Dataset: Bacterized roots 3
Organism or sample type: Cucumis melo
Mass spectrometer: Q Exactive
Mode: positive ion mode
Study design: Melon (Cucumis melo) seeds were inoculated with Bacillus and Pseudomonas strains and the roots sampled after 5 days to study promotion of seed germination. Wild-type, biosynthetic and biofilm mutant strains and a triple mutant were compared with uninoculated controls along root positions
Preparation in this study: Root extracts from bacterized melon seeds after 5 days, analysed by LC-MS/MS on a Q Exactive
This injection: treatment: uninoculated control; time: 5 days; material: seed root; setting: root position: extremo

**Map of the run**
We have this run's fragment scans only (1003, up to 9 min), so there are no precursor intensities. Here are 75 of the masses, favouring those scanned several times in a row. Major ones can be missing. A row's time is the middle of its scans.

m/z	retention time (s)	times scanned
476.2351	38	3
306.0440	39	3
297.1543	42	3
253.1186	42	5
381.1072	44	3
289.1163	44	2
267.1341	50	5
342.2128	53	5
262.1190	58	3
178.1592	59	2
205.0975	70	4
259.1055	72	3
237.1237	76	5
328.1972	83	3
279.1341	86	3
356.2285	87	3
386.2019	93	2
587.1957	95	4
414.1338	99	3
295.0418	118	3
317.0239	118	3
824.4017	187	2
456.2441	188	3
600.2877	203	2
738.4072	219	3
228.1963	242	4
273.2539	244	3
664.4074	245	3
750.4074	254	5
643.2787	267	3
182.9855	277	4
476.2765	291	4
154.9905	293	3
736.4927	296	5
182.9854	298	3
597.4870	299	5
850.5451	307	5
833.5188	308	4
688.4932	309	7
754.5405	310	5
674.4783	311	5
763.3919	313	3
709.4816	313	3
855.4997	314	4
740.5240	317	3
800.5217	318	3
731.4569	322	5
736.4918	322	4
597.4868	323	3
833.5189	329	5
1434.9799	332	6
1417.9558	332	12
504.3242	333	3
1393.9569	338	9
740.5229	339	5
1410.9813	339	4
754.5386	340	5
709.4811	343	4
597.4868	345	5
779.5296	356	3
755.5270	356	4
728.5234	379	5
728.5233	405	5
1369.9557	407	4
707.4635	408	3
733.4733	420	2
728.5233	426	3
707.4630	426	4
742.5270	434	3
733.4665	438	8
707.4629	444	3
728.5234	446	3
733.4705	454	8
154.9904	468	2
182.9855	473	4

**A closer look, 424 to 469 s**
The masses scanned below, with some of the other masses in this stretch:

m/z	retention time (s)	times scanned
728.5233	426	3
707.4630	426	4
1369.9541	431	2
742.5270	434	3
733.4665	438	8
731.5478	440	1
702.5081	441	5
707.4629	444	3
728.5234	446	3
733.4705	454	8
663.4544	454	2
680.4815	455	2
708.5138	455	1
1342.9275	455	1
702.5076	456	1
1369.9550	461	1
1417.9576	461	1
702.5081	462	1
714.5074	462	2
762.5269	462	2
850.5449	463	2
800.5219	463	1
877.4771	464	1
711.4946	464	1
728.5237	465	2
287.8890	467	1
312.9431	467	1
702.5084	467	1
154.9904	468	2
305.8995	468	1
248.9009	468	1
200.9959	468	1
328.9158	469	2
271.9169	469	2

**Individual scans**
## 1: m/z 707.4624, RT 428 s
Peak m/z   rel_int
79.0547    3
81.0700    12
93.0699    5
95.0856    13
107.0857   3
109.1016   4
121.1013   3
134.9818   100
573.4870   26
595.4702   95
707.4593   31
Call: Likely formula C38H69O8P ([M+Na]+, ion C38H69NaO8P+). Likely class: Glycerophospholipids.
Peaks: 81.0700: C6H9+; 93.0699: C7H9+; 95.0856: C7H11+; 134.9818: CH5NaO4P+; 707.4593: C38H69NaO8P+ precursor

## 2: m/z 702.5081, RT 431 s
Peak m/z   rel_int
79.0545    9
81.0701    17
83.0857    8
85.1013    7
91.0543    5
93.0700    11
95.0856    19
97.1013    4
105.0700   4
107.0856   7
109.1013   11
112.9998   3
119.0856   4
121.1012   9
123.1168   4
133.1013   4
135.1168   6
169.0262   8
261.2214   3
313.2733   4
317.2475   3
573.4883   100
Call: The ion is C38H73NO8P+.
Peaks: 79.0545: C6H7+; 81.0701: C6H9+; 83.0857: C6H11+; 85.1013: C6H13+; 91.0543: C7H7+; 93.0700: C7H9+; 95.0856: C7H11+; 97.1013: C7H13+; 105.0700: C8H9+; 107.0856: C8H11+; 109.1013: C8H13+; 121.1012: C9H13+; 123.1168: C9H15+; 135.1168: C10H15+; 169.0262: C4H10O5P+; 573.4883: C37H65O4+

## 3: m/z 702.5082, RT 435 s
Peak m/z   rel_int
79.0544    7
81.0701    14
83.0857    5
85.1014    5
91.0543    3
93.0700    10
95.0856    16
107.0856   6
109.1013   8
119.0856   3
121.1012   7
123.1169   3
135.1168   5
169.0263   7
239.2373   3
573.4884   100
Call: The ion is C38H73NO8P+. Likely class: Glycerophospholipids.
Peaks: 79.0544: C6H7+; 81.0701: C6H9+; 83.0857: C6H11+; 85.1014: C6H13+; 93.0700: C7H9+; 95.0856: C7H11+; 107.0856: C8H11+; 109.1013: C8H13+; 121.1012: C9H13+; 135.1168: C10H15+; 169.0263: C4H10O5P+; 573.4884: C37H65O4+

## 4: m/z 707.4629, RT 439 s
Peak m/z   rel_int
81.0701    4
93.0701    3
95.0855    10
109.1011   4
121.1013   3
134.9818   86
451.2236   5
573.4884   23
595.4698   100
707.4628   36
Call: Likely formula C38H69O8P ([M+Na]+, ion C38H69NaO8P+). Likely class: Glycerophospholipids.
Peaks: 95.0855: C7H11+; 109.1011: C8H13+; 134.9818: CH5NaO4P+; 451.2236: C22H37NaO6P+; 707.4628: C38H69NaO8P+ precursor

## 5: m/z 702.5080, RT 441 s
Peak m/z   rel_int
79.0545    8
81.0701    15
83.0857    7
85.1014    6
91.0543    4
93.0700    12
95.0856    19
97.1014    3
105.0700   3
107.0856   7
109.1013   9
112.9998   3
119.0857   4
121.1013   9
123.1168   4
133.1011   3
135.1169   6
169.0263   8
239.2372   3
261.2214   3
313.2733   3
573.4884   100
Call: The ion is C38H73NO8P+. Likely class: Glycerophospholipids.
Peaks: 79.0545: C6H7+; 81.0701: C6H9+; 83.0857: C6H11+; 85.1014: C6H13+; 93.0700: C7H9+; 95.0856: C7H11+; 107.0856: C8H11+; 109.1013: C8H13+; 121.1013: C9H13+; 135.1169: C10H15+; 169.0263: C4H10O5P+; 573.4884: C37H65O4+

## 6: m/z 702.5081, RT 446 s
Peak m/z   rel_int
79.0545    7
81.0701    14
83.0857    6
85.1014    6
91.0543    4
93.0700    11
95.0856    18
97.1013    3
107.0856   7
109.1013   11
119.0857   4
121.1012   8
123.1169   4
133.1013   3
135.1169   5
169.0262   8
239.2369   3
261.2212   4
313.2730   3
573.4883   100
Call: The ion is C38H73NO8P+. Likely class: Glycerophospholipids.
Peaks: 79.0545: C6H7+; 81.0701: C6H9+; 83.0857: C6H11+; 85.1014: C6H13+; 91.0543: C7H7+; 93.0700: C7H9+; 95.0856: C7H11+; 107.0856: C8H11+; 109.1013: C8H13+; 121.1012: C9H13+; 135.1169: C10H15+; 169.0262: C4H10O5P+; 573.4883: C37H65O4+

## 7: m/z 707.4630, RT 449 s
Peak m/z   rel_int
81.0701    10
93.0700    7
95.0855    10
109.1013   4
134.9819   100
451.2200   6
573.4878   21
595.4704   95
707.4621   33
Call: Likely formula C38H69O8P ([M+Na]+, ion C38H69NaO8P+).
Peaks: 81.0701: C6H9+; 93.0700: C7H9+; 95.0855: C7H11+; 134.9819: CH5NaO4P+; 707.4621: C38H69NaO8P+ precursor

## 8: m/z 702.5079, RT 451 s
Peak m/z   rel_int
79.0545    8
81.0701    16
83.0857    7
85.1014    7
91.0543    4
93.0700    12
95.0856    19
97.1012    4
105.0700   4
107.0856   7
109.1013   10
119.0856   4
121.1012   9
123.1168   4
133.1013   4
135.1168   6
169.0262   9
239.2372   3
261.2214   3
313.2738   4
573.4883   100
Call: The ion is C38H73NO8P+.
Peaks: 79.0545: C6H7+; 81.0701: C6H9+; 83.0857: C6H11+; 85.1014: C6H13+; 91.0543: C7H7+; 93.0700: C7H9+; 95.0856: C7H11+; 107.0856: C8H11+; 109.1013: C8H13+; 119.0856: C9H11+; 121.1012: C9H13+; 123.1168: C9H15+; 135.1168: C10H15+; 169.0262: C4H10O5P+; 573.4883: C37H65O4+

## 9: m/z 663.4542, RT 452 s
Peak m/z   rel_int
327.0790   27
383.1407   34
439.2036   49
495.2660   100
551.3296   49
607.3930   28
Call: Tris(2,4-di-tert-butylphenyl)phosphate, C42H63O4P, [M+H]+, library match (level 2). SMILES O(c1ccc(C(C)(C)C)cc1C(C)(C)C)P(=O)(Oc1ccc(C(C)(C)C)cc1C(C)(C)C)Oc1ccc(C(C)(C)C)cc1C(C)(C)C. Belongs to Organic acids and derivatives / Organic phosphoric acids and derivatives.
Peaks: 383.1407: C22H24O4P+; 439.2036: C26H32O4P+; 495.2660: C30H40O4P+; 551.3296: C34H48O4P+; 607.3930: C38H56O4P+ (C4H8 lost)

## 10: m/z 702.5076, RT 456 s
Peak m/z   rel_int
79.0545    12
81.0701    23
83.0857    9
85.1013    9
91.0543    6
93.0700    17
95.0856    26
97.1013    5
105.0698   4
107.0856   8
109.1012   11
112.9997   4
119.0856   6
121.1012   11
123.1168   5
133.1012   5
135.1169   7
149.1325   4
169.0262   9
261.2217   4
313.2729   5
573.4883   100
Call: The ion is C38H73NO8P+. Likely class: Glycerophospholipids.
Peaks: 79.0545: C6H7+; 81.0701: C6H9+; 83.0857: C6H11+; 85.1013: C6H13+; 91.0543: C7H7+; 93.0700: C7H9+; 95.0856: C7H11+; 97.1013: C7H13+; 105.0698: C8H9+; 107.0856: C8H11+; 109.1012: C8H13+; 112.9997: CH6O4P+; 119.0856: C9H11+; 121.1012: C9H13+; 123.1168: C9H15+; 133.1012: C10H13+; 135.1169: C10H15+; 169.0262: C4H10O5P+; 261.2217: C18H29O+; 313.2729: C19H37O3+; 573.4883: C37H65O4+

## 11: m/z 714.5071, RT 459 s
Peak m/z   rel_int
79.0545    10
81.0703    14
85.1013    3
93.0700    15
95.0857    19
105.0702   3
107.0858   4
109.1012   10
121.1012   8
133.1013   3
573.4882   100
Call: Level 3: PE 34:3 | C39H72NO8P | [M+H]+.
Peaks: 79.0545: C6H7+; 81.0703: C6H9+; 93.0700: C7H9+; 95.0857: C7H11+; 109.1012: C8H13+; 121.1012: C9H13+; 573.4882: C37H65O4+

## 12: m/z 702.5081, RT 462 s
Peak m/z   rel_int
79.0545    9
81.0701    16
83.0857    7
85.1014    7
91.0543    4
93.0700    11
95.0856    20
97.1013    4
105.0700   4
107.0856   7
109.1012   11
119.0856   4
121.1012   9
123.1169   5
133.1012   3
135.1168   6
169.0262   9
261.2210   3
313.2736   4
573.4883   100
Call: The ion is C38H73NO8P+. Likely class: Glycerophospholipids.
Peaks: 79.0545: C6H7+; 81.0701: C6H9+; 83.0857: C6H11+; 85.1014: C6H13+; 91.0543: C7H7+; 93.0700: C7H9+; 95.0856: C7H11+; 97.1013: C7H13+; 107.0856: C8H11+; 109.1012: C8H13+; 119.0856: C9H11+; 121.1012: C9H13+; 123.1169: C9H15+; 135.1168: C10H15+; 169.0262: C4H10O5P+; 573.4883: C37H65O4+

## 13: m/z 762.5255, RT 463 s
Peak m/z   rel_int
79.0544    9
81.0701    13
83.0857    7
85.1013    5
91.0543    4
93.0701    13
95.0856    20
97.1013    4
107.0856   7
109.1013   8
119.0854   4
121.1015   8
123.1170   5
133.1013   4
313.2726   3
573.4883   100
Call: phosphatidylglycerol (or its isomer BMP); PG 34:3; C40H73O10P; [M+NH4]+.
Peaks: 79.0544: C6H7+; 81.0701: C6H9+; 83.0857: C6H11+; 85.1013: C6H13+; 91.0543: C7H7+; 93.0701: C7H9+; 95.0856: C7H11+; 97.1013: C7H13+; 107.0856: C8H11+; 109.1013: C8H13+; 121.1015: C9H13+; 123.1170: C9H15+; 573.4883: C37H65O4+

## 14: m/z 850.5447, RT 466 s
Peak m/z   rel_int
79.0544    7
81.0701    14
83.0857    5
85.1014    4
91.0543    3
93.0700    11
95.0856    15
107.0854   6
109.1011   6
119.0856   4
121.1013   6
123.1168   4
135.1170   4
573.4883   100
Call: [M+NH4]+ of PI 34:3, C43H77O13P (rule-based lipid annotation).
Peaks: 79.0544: C6H7+; 81.0701: C6H9+; 83.0857: C6H11+; 93.0700: C7H9+; 95.0856: C7H11+; 107.0854: C8H11+; 109.1011: C8H13+; 121.1013: C9H13+; 573.4883: C37H65O4+

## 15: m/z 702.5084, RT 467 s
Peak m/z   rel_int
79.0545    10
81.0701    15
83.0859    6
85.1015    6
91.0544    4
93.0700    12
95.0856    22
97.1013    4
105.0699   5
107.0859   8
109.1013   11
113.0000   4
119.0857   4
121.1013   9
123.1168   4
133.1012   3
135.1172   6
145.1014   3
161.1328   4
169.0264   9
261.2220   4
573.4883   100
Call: The ion is C38H73NO8P+. Likely class: Glycerophospholipids.
Peaks: 79.0545: C6H7+; 81.0701: C6H9+; 83.0859: C6H11+; 85.1015: C6H13+; 93.0700: C7H9+; 95.0856: C7H11+; 105.0699: C8H9+; 107.0859: C8H11+; 109.1013: C8H13+; 121.1013: C9H13+; 135.1172: C10H15+; 169.0264: C4H10O5P+; 573.4883: C37H65O4+

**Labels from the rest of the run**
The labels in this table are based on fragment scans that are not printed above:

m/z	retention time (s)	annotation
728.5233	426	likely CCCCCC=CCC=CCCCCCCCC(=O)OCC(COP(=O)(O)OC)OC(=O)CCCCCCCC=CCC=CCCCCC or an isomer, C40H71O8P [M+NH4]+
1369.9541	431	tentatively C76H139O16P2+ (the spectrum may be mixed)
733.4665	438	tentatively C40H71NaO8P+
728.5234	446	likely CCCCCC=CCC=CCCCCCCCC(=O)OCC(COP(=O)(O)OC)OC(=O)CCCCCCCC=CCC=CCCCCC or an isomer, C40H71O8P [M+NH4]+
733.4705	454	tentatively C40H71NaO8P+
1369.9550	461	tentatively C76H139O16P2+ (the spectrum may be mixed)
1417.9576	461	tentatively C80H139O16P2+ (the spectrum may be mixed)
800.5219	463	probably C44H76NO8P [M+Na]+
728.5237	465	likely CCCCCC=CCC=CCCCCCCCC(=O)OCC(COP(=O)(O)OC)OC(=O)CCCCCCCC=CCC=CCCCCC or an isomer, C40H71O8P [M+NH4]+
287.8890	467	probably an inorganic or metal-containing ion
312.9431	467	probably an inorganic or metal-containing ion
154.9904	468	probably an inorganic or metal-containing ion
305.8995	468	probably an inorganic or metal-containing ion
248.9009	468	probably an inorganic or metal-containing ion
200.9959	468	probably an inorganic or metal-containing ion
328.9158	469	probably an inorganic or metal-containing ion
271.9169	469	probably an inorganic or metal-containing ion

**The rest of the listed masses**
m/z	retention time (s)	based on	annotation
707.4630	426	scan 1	probably C38H69O8P [M+Na]+
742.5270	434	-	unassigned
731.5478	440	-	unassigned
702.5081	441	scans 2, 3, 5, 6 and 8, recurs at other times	C38H73NO8P+ (perhaps background, or a peak's tail)
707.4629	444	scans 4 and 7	probably C38H69O8P [M+Na]+
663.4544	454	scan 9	putatively Tris(2,4-di-tert-butylphenyl)phosphate, C42H63O4P [M+H]+, usually a lab contaminant
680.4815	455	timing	probably [M+NH4]+ of the molecule that gives 663.4544 (putatively Tris(2,4-di-tert-butylphenyl)phosphate), usually a lab contaminant
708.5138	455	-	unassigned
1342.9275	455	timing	probably [2M+NH4]+ of the molecule that gives 663.4544 (putatively Tris(2,4-di-tert-butylphenyl)phosphate), usually a lab contaminant
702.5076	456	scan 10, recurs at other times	C38H73NO8P+ (perhaps background, or a peak's tail)
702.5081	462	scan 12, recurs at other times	C38H73NO8P+ (perhaps background, or a peak's tail)
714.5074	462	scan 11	PE 34:3, C39H72NO8P [M+H]+
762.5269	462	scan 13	PG 34:3 or its isomer BMP, C40H73O10P [M+NH4]+
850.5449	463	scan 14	PI 34:3, C43H77O13P [M+NH4]+
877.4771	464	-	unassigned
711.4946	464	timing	probably [M+H]+ of the molecule that gives 728.5237 (C40H71O8P)
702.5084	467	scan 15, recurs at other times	C38H73NO8P+ (perhaps background, or a peak's tail)

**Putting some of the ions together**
- At 454 s, 3 masses probably come from one molecule, putatively Tris(2,4-di-tert-butylphenyl)phosphate (C42H63O4P), usually a lab contaminant: 663.4544 [M+H]+, 680.4815 [M+NH4]+ and 1342.9275 [2M+NH4]+.
- At 465 s, 2 masses probably come from one molecule, likely CCCCCC=CCC=CCCCCCCCC(=O)OCC(COP(=O)(O)OC)OC(=O)CCCCCCCC=CCC=CCCCCC or an isomer (C40H71O8P): 728.5237 [M+NH4]+ and 711.4946 [M+H]+.